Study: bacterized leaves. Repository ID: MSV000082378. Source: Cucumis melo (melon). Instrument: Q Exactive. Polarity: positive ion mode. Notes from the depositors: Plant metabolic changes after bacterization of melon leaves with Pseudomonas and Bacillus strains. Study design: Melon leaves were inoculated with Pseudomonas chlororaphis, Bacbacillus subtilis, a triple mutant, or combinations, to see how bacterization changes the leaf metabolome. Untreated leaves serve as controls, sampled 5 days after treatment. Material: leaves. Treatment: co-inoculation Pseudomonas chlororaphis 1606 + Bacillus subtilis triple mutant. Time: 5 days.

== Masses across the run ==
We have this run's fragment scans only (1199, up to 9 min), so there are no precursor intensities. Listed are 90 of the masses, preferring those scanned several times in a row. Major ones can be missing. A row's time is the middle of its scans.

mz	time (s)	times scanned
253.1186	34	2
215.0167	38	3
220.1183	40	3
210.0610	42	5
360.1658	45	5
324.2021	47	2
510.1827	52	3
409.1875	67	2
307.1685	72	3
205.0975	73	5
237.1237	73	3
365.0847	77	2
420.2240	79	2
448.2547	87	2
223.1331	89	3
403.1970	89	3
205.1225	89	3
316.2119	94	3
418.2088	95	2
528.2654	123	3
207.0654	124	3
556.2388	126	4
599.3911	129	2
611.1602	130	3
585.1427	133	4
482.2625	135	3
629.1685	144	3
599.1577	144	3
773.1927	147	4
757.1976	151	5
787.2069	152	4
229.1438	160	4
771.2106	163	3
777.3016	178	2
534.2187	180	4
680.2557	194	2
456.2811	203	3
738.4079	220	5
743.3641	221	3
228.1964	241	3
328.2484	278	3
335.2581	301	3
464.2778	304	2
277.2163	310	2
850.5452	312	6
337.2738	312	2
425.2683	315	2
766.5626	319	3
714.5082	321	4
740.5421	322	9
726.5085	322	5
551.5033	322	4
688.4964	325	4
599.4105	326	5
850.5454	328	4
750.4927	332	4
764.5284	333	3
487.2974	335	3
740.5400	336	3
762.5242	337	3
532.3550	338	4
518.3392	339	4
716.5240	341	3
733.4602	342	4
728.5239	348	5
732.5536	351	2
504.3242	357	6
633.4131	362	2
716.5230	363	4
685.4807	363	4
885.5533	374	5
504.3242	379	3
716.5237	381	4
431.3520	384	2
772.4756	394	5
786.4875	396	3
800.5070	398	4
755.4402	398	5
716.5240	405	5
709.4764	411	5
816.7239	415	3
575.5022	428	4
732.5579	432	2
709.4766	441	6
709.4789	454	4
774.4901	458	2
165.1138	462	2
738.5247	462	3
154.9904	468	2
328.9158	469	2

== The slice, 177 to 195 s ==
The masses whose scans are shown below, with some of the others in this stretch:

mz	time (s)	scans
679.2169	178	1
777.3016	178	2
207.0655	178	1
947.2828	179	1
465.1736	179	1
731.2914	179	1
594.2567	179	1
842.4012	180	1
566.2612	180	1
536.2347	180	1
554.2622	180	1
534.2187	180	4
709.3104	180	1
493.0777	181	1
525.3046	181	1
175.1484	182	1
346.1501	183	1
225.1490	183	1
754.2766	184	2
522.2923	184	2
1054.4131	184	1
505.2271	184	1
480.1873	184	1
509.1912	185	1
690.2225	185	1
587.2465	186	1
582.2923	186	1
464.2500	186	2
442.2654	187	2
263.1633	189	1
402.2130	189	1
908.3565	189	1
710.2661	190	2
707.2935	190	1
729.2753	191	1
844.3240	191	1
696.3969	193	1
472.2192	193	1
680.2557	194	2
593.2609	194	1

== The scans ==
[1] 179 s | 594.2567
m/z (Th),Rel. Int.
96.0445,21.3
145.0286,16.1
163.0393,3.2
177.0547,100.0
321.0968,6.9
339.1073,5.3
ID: Small ions: 96.0445 C5H6NO+. Tentative formulas, best first: C29H40NO12+, score 0.21.

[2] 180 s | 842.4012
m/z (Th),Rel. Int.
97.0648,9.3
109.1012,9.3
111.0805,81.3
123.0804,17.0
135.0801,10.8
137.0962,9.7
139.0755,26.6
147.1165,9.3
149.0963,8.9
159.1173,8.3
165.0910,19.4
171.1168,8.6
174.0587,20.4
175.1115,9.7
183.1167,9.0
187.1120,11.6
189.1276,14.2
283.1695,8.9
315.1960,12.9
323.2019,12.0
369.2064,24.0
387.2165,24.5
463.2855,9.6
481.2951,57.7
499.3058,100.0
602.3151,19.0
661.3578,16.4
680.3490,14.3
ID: Ion formula probably C41H64NO15S+.
Peak formulas, by exact mass: 97.0648 C6H9O+ | 109.1012 C8H13+ | 111.0805 C7H11O+ | 123.0804 C8H11O+ | 135.0801 C9H11O+ | 137.0962 C9H13O+ | 139.0755 C8H11O2+ | 147.1165 C11H15+ | 149.0963 C10H13O+ | 159.1173 C12H15+ | 165.0910 C10H13O2+ | 171.1168 C13H15+ | 174.0587 C7H12NO2S+ | 175.1115 C12H15O+ | 183.1167 C14H15+ | 187.1120 C13H15O+ | 189.1276 C13H17O+ | 283.1695 C19H23O2+ | 315.1960 C20H27O3+ | 323.2019 C22H27O2+ | 369.2064 C23H29O4+ | 387.2165 C23H31O5+ | 463.2855 C30H39O4+ | 481.2951 C30H41O5+ | 499.3058 C30H43O6+

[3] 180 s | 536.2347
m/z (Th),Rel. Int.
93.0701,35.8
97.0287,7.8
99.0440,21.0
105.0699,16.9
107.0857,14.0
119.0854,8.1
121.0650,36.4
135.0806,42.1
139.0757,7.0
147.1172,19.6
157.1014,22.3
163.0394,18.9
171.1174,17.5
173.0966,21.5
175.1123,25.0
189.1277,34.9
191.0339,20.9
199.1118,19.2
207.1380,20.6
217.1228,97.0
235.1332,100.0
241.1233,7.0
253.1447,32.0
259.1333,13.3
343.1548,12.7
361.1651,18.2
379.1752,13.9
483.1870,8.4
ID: Likely formula C23H34O13 ([M+NH4]+, ion C23H38NO13+).
Peak formulas, by exact mass: 93.0701 C7H9+ | 97.0287 C5H5O2+ | 99.0440 C5H7O2+ | 105.0699 C8H9+ | 107.0857 C8H11+ | 119.0854 C9H11+ | 121.0650 C8H9O+ | 135.0806 C9H11O+ | 139.0757 C8H11O2+ | 147.1172 C11H15+ | 157.1014 C12H13+ | 163.0394 C9H7O3+ | 171.1174 C13H15+ | 173.0966 C12H13O+ | 175.1123 C12H15O+ | 189.1277 C13H17O+ | 191.0339 C10H7O4+ | 199.1118 C14H15O+ | 207.1380 C13H19O2+ | 217.1228 C14H17O2+ | 235.1332 C14H19O3+ | 241.1233 C16H17O2+ | 259.1333 C16H19O3+ | 343.1548 C20H23O5+ | 361.1651 C20H25O6+ | 379.1752 C20H27O7+ | 483.1870 C23H31O11+ loss of 2 H2O + NH3

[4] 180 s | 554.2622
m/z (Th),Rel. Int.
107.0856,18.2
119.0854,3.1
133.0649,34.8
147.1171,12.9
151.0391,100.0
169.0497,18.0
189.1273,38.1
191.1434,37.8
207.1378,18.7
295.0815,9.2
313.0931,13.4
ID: Likely formula C27H36O11 ([M+NH4]+, ion C27H40NO11+).
Possible structures for C27H36O11 [M+NH4]+ (probability): COc1cc(C(=O)OCC2OC(OC(C)C=CC3(O)C(C)=CC(=O)CC3(C)C)C(O)C(O)C2O)ccc1O (in silico), p=0.12 | COc1cc(C(=O)OCC2OC(OC(C)C=CC3C4(C)COC3(C)CC(=O)C4)C(O)C(O)C2O)ccc1O (in silico), p=0.03 | something else, p=0.85
Peak formulas, by exact mass: 107.0856 C8H11+ | 133.0649 C9H9O+ | 147.1171 C11H15+ | 151.0391 C8H7O3+ | 169.0497 C8H9O4+ | 189.1273 C13H17O+ | 191.1434 C13H19O+ | 207.1378 C13H19O2+ | 295.0815 C14H15O7+ | 313.0931 C14H17O8+

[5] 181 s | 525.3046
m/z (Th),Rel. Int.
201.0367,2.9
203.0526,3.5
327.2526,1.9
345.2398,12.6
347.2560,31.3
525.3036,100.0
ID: Likely formula C26H46O9 ([M+Na]+, ion C26H46NaO9+).
Peak formulas, by exact mass: 201.0367 C6H10NaO6+ | 203.0526 C6H12NaO6+ | 327.2526 C19H35O4+ | 345.2398 C20H34NaO3+ | 347.2560 C20H36NaO3+ | 525.3036 C26H46NaO9+ precursor

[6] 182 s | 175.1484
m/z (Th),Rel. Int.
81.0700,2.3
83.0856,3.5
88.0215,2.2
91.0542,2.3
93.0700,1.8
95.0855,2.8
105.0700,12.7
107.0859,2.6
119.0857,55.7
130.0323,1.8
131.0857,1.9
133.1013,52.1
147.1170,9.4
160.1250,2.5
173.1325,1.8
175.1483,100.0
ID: The ion is C13H19+.
Possible structures for C13H20O [M+H-H2O]+ (probability): 2,5,5-trimethyl-1,3,6,7-tetrahydronaphthalen-2-ol, CC1(O)CC=C2C(=CCCC2(C)C)C1, p=0.12 | CC1=CC2=CC(O)CC(C)(C)C2CC1 (in silico), p=0.03 | something else, p=0.85
Peak formulas, by exact mass: 81.0700 C6H9+ loss of C7H10 | 83.0856 C6H11+ loss of C7H8 | 91.0542 C7H7+ loss of C6H12 | 95.0855 C7H11+ loss of C6H8 | 105.0700 C8H9+ loss of C5H10 | 107.0859 C8H11+ loss of C5H8 | 119.0857 C9H11+ loss of C4H8 | 133.1013 C10H13+ loss of C3H6 | 147.1170 C11H15+ loss of C2H4 | 175.1483 C13H19+ precursor

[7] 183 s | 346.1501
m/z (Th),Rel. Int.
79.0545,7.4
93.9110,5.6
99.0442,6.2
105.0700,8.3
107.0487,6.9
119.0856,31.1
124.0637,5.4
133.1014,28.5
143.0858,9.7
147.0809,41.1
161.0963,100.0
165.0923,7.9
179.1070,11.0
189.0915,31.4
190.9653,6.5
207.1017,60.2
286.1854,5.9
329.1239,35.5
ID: Likely formula C15H20O8 ([M+NH4]+, ion C15H24NO8+).
Peak formulas, by exact mass: 79.0545 C6H7+ | 99.0442 C5H7O2+ | 105.0700 C8H9+ | 107.0487 C7H7O+ | 119.0856 C9H11+ | 133.1014 C10H13+ | 143.0858 C11H11+ | 147.0809 C10H11O+ | 161.0963 C11H13O+ | 179.1070 C11H15O2+ | 189.0915 C12H13O2+ | 207.1017 C12H15O3+ | 329.1239 C15H21O8+ loss of NH3

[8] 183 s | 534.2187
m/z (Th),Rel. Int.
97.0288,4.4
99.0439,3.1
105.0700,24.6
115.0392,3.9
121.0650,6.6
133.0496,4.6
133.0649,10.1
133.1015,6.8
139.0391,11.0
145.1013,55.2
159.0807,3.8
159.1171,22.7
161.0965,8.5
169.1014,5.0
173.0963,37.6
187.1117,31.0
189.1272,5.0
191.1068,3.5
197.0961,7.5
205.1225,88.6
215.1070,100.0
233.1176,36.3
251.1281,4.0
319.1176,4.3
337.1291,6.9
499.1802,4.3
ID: Likely formula C23H32O13 ([M+NH4]+, ion C23H36NO13+).
Peak formulas, by exact mass: 97.0288 C5H5O2+ | 105.0700 C8H9+ | 121.0650 C8H9O+ | 133.0496 C5H9O4+ | 133.0649 C9H9O+ | 133.1015 C10H13+ | 139.0391 C7H7O3+ | 145.1013 C11H13+ | 159.1171 C12H15+ | 161.0965 C11H13O+ | 169.1014 C13H13+ | 173.0963 C12H13O+ | 187.1117 C13H15O+ | 189.1272 C13H17O+ | 197.0961 C14H13O+ | 205.1225 C13H17O2+ | 215.1070 C14H15O2+ | 233.1176 C14H17O3+ | 337.1291 C17H21O7+ | 499.1802 C23H31O12+ loss of H2O + NH3

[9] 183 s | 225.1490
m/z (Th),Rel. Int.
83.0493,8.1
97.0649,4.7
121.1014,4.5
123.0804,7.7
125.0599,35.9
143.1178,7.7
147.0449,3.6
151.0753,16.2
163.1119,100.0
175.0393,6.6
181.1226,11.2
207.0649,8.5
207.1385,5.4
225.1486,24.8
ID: Likely formula C13H20O3 ([M+H]+, ion C13H21O3+).
Peak formulas, by exact mass: 83.0493 C5H7O+ | 97.0649 C6H9O+ | 121.1014 C9H13+ | 123.0804 C8H11O+ | 125.0599 C7H9O2+ | 151.0753 C9H11O2+ loss of C4H10O | 163.1119 C11H15O+ loss of C2H6O2 | 181.1226 C11H17O2+ loss of C2H4O | 207.1385 C13H19O2+ loss of H2O | 225.1486 C13H21O3+ precursor

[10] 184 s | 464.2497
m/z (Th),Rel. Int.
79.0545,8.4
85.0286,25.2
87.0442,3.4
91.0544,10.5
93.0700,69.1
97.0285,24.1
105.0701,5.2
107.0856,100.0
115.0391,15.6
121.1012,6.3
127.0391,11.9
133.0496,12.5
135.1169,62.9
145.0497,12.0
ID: C21H34O10, [M+NH4]+: CC1(C)C2CC=C(COC3OC(COC4OCC(O)(CO)C4O)C(O)C(O)C3O)C1C2 or an isomer (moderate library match). Alternative with the same formula: [(1S,5R)-6,6-Dimethylbicyclo[3.1.1]hept-2-en-2-yl]methyl 6-O-alpha-L-arabinopyranosyl-beta-D-glucopyranoside (CC1(C)C2CC=C(COC3OC(COC4OCC(O)C(O)C4O)C(O)C(O)C3O)C1C2). Compound class: Lipids and lipid-like molecules / Prenol lipids.
Peak formulas, by exact mass: 79.0545 C6H7+ | 85.0286 C4H5O2+ | 87.0442 C4H7O2+ | 91.0544 C7H7+ | 93.0700 C7H9+ | 97.0285 C5H5O2+ | 105.0701 C8H9+ | 107.0856 C8H11+ | 115.0391 C5H7O3+ | 127.0391 C6H7O3+ | 133.0496 C5H9O4+ | 135.1169 C10H15+ | 145.0497 C6H9O4+

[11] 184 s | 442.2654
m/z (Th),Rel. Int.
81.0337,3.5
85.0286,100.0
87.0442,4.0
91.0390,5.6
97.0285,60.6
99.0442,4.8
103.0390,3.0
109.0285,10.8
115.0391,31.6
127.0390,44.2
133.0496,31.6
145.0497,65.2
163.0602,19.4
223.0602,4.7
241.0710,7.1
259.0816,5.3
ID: Neutral formula C19H36O10 ([M+NH4]+); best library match 2-octoxy-6-[[(2S,3R,4S,5R)-3,4,5-trihydroxyoxan-2-yl]oxymethyl]oxane-3,4,5-triol, SMILES CCCCCCCCOC1OC(COC2OCC(O)C(O)C2O)C(O)C(O)C1O. A positional isomer or stereoisomer could give the same spectrum. Belongs to Fatty Acyls.
Peak formulas, by exact mass: 85.0286 C4H5O2+ | 87.0442 C4H7O2+ | 91.0390 C3H7O3+ | 97.0285 C5H5O2+ | 99.0442 C5H7O2+ | 103.0390 C4H7O3+ | 109.0285 C6H5O2+ | 115.0391 C5H7O3+ | 127.0390 C6H7O3+ | 133.0496 C5H9O4+ | 145.0497 C6H9O4+ | 163.0602 C6H11O5+ | 223.0602 C11H11O5+ | 241.0710 C11H13O6+

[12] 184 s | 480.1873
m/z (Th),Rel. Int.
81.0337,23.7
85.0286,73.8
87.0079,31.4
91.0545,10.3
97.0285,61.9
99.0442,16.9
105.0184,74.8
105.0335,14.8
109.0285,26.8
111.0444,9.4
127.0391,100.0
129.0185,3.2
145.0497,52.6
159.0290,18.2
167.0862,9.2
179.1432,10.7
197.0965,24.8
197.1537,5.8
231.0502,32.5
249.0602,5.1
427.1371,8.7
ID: Likely formula C23H26O10 ([M+NH4]+, ion C23H30NO10+).
Possible structures for C23H26O10 [M+NH4]+ (probability): O=C(O)CC(=O)OCC1OC(OC(c2ccccc2)C(O)c2ccccc2)C(O)C(O)C1O (in silico), p=0.16 | something else, p=0.84
Peak formulas, by exact mass: 81.0337 C5H5O+ | 85.0286 C4H5O2+ | 87.0079 C3H3O3+ | 91.0545 C7H7+ | 97.0285 C5H5O2+ | 99.0442 C5H7O2+ | 105.0184 C3H5O4+ | 105.0335 C7H5O+ | 109.0285 C6H5O2+ | 111.0444 C6H7O2+ | 127.0391 C6H7O3+ | 145.0497 C6H9O4+ | 159.0290 C6H7O5+ | 167.0862 C13H11+ | 179.1432 C12H19O+ | 197.0965 C14H13O+ | 197.1537 C12H21O2+ | 231.0502 C9H11O7+ | 249.0602 C9H13O8+

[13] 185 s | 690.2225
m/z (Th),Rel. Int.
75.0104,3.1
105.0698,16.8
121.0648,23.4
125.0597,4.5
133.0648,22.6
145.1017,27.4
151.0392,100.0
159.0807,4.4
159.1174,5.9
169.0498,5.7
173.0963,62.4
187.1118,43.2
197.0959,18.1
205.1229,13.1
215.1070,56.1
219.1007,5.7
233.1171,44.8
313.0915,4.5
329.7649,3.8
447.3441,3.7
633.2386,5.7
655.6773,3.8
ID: Small ions: 169.0498 C8H9O4+, 159.1174 C12H15+, 145.1017 C11H13+, 121.0648 C8H9O+, 105.0698 C8H9+. Tentative formulas, best first: C29H40NO18+, score 0.28.

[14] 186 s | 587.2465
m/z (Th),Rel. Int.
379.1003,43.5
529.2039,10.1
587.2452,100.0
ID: Likely formula C29H40O11 ([M+Na]+, ion C29H40NaO11+).
Peak formulas, by exact mass: 379.1003 C16H20NaO9+ | 529.2039 C26H34NaO10+ loss of C3H6O | 587.2452 C29H40NaO11+ precursor

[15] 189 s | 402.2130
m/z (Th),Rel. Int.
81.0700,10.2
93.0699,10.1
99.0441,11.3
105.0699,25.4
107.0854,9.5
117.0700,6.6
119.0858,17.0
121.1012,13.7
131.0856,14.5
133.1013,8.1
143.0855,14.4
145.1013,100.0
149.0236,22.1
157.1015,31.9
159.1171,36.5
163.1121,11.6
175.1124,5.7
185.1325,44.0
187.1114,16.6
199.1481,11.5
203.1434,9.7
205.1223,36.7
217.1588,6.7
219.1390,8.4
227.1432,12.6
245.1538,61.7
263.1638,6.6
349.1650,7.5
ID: Likely formula C19H28O8 ([M+NH4]+, ion C19H32NO8+).
Peak formulas, by exact mass: 81.0700 C6H9+ | 93.0699 C7H9+ | 99.0441 C5H7O2+ | 105.0699 C8H9+ | 107.0854 C8H11+ | 117.0700 C9H9+ | 119.0858 C9H11+ | 121.1012 C9H13+ | 131.0856 C10H11+ | 133.1013 C10H13+ | 143.0855 C11H11+ | 145.1013 C11H13+ | 149.0236 C8H5O3+ | 157.1015 C12H13+ | 159.1171 C12H15+ | 163.1121 C11H15O+ | 175.1124 C12H15O+ | 185.1325 C14H17+ | 187.1114 C13H15O+ | 199.1481 C15H19+ | 203.1434 C14H19O+ | 205.1223 C13H17O2+ | 217.1588 C15H21O+ | 219.1390 C14H19O2+ | 227.1432 C16H19O+ | 245.1538 C16H21O2+ | 263.1638 C16H23O3+ | 349.1650 C19H25O6+ loss of 2 H2O + NH3

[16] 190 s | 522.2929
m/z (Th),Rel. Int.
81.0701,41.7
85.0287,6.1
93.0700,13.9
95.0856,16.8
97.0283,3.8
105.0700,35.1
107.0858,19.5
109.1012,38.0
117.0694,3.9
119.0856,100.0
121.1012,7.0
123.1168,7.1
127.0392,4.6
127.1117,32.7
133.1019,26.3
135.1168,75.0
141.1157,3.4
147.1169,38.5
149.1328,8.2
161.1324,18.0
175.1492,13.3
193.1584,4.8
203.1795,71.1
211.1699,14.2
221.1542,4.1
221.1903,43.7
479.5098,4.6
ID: Likely formula C24H40O11 ([M+NH4]+, ion C24H44NO11+).
Peak formulas, by exact mass: 81.0701 C6H9+ | 85.0287 C4H5O2+ | 93.0700 C7H9+ | 95.0856 C7H11+ | 105.0700 C8H9+ | 107.0858 C8H11+ | 109.1012 C8H13+ | 119.0856 C9H11+ | 121.1012 C9H13+ | 123.1168 C9H15+ | 127.0392 C6H7O3+ | 127.1117 C8H15O+ | 133.1019 C10H13+ | 135.1168 C10H15+ | 147.1169 C11H15+ | 149.1328 C11H17+ | 161.1324 C12H17+ | 175.1492 C13H19+ | 193.1584 C13H21O+ | 203.1795 C15H23+ | 211.1699 C13H23O2+ | 221.1542 C14H21O2+ | 221.1903 C15H25O+

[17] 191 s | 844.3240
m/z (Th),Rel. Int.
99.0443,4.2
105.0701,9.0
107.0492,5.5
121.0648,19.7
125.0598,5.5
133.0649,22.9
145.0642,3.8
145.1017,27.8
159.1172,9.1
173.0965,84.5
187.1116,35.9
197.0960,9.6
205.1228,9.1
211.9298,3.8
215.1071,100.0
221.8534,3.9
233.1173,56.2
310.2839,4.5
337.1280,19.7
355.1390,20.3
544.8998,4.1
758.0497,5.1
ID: Small ions: 159.1172 C12H15+, 145.1017 C11H13+, 125.0598 C7H9O2+, 121.0648 C8H9O+, 107.0492 C7H7O+, 105.0701 C8H9+.

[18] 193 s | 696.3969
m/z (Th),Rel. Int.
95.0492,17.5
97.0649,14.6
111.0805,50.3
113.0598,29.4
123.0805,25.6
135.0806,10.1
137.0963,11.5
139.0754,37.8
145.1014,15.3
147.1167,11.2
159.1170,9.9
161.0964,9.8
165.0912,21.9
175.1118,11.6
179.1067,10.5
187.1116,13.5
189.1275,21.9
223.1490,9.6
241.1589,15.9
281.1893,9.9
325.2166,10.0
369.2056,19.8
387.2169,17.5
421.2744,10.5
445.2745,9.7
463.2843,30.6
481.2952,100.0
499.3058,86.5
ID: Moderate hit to arvenin III, CC(C)(O)C=CC(=O)C(C)(O)C1C(O)CC2(C)C3CC=C4C(CC(OC5OC(CO)C(O)C(O)C5O)C(=O)C4(C)C)C3(C)C(=O)CC12C; C36H54O12 as [M+NH4]+. The formula is firmer than the structure. Compound class: Lipids and lipid-like molecules / Steroids and steroid derivatives.
Peak formulas, by exact mass: 95.0492 C6H7O+ | 97.0649 C6H9O+ | 111.0805 C7H11O+ | 113.0598 C6H9O2+ | 123.0805 C8H11O+ | 135.0806 C9H11O+ | 137.0963 C9H13O+ | 139.0754 C8H11O2+ | 145.1014 C11H13+ | 147.1167 C11H15+ | 159.1170 C12H15+ | 161.0964 C11H13O+ | 175.1118 C12H15O+ | 187.1116 C13H15O+ | 189.1275 C13H17O+ | 223.1490 C17H19+ | 241.1589 C17H21O+ | 369.2056 C23H29O4+ | 387.2169 C23H31O5+ | 499.3058 C30H43O6+

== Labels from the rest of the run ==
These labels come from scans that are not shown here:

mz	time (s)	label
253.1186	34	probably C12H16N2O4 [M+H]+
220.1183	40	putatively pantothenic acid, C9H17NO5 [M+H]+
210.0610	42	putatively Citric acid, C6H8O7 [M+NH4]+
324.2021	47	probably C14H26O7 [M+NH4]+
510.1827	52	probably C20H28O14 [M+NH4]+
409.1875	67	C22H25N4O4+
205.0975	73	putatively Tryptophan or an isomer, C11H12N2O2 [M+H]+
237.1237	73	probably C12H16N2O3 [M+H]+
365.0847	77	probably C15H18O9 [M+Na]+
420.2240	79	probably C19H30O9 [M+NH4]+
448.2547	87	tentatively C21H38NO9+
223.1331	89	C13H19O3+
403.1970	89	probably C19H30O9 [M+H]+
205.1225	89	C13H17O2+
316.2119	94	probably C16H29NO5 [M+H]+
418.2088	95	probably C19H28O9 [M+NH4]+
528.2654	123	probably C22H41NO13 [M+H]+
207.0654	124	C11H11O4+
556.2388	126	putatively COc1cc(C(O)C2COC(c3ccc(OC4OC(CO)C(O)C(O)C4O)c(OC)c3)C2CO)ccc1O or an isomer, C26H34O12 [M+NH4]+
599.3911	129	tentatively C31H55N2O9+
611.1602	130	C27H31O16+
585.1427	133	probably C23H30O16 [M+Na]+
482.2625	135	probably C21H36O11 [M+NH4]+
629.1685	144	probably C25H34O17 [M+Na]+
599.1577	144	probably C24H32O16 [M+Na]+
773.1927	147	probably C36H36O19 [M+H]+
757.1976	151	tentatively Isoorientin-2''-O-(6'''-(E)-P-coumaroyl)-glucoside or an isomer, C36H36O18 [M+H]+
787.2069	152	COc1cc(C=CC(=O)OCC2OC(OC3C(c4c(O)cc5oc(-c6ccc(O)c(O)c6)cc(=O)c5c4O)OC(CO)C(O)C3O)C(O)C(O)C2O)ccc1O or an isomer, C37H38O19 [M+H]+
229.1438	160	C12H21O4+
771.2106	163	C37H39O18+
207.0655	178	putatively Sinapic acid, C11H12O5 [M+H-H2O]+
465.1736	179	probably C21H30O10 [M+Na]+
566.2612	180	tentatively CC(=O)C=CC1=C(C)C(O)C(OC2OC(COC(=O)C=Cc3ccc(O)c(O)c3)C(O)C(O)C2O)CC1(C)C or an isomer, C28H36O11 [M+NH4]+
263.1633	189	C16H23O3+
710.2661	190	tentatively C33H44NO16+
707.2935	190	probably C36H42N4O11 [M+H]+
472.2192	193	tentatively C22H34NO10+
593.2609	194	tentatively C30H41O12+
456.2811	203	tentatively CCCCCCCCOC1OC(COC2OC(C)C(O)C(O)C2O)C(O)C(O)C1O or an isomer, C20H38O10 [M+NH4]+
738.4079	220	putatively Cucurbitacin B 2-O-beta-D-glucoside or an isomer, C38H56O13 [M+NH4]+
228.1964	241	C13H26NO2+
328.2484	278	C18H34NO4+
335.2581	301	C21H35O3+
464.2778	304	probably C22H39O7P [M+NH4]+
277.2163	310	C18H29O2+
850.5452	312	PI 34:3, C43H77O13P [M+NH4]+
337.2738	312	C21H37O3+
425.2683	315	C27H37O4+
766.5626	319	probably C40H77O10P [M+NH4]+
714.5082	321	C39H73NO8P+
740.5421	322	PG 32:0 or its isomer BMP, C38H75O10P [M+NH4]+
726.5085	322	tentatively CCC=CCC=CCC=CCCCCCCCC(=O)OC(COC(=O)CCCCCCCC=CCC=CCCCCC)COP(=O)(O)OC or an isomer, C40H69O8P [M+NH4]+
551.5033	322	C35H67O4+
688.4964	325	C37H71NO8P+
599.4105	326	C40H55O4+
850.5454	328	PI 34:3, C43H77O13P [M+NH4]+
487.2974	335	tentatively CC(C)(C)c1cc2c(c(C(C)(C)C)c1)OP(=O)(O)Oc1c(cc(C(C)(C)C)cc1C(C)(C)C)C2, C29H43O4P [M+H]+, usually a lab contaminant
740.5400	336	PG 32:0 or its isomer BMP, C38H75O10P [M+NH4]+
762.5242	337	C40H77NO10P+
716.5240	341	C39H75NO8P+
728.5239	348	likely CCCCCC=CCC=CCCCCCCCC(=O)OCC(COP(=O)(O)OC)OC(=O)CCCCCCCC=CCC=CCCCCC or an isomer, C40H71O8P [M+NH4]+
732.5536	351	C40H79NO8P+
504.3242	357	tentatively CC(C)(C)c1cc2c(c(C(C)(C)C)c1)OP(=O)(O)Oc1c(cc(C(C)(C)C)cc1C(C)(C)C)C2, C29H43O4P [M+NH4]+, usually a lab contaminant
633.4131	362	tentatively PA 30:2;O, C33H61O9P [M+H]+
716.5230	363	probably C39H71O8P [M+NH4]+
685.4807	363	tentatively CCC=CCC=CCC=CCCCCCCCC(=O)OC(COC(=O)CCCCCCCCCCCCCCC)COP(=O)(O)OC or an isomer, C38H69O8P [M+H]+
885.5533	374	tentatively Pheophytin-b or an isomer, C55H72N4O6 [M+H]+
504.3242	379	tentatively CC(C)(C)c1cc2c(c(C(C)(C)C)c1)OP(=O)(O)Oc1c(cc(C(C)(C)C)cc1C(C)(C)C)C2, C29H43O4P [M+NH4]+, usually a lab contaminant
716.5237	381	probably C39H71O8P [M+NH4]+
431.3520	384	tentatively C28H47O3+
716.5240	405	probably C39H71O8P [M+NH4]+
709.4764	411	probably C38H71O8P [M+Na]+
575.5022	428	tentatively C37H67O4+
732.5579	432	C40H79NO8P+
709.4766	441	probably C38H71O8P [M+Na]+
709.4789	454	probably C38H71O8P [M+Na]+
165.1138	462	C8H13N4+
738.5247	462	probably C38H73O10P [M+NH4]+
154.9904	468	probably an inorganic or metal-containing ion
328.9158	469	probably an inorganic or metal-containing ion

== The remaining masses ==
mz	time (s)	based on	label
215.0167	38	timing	probably [M+Na]+ of the molecule that gives 210.0610 (putatively Citric acid)
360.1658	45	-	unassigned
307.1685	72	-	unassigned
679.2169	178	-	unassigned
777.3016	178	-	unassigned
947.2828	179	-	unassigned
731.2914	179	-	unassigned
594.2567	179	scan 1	unassigned
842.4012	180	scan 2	tentatively C41H64NO15S+
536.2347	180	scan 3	probably C23H34O13 [M+NH4]+
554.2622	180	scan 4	probably C27H36O11 [M+NH4]+
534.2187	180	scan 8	probably C23H32O13 [M+NH4]+
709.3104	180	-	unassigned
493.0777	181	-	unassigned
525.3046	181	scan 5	probably C26H46O9 [M+Na]+
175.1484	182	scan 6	C13H19+
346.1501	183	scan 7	probably C15H20O8 [M+NH4]+
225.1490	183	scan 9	probably C13H20O3 [M+H]+
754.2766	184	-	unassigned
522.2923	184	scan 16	probably C24H40O11 [M+NH4]+
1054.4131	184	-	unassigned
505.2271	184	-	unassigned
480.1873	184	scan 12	probably C23H26O10 [M+NH4]+
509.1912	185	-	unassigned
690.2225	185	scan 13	unassigned
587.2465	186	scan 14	probably C29H40O11 [M+Na]+
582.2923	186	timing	probably [M+NH4]+ of the molecule that gives 587.2465 (C29H40O11)
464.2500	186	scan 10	tentatively CC1(C)C2CC=C(COC3OC(COC4OCC(O)(CO)C4O)C(O)C(O)C3O)C1C2 or an isomer, C21H34O10 [M+NH4]+
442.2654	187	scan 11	putatively 2-octoxy-6-[[(2S,3R,4S,5R)-3,4,5-trihydroxyoxan-2-yl]oxymethyl]oxane-3,4,5-triol or an isomer, C19H36O10 [M+NH4]+
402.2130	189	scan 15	probably C19H28O8 [M+NH4]+
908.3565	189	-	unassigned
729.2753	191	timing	probably [M+Na]+ of the molecule that gives 707.2935 (C36H42N4O11)
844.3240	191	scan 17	unassigned
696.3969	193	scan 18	tentatively arvenin III or an isomer, C36H54O12 [M+NH4]+
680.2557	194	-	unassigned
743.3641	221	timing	probably [M+Na]+ of the molecule that gives 738.4079 (putatively Cucurbitacin B 2-O-beta-D-glucoside or an isomer)
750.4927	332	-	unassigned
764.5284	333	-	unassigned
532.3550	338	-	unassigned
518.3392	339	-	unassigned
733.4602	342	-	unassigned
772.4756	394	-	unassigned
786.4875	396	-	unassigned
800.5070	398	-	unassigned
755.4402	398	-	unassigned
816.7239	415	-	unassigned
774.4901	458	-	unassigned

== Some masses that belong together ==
- At 42 s, 2 masses probably come from one molecule, putatively Citric acid (C6H8O7): 210.0610 [M+NH4]+ and 215.0167 [M+Na]+.
- At 186 s, 2 masses probably come from one molecule, C29H40O11: 587.2465 [M+Na]+ and 582.2923 [M+NH4]+.
- At 190 s, 2 masses probably come from one molecule, C36H42N4O11: 707.2935 [M+H]+ and 729.2753 [M+Na]+.
- At 220 s, 2 masses probably come from one molecule, putatively Cucurbitacin B 2-O-beta-D-glucoside or an isomer (C38H56O13): 738.4079 [M+NH4]+ and 743.3641 [M+Na]+.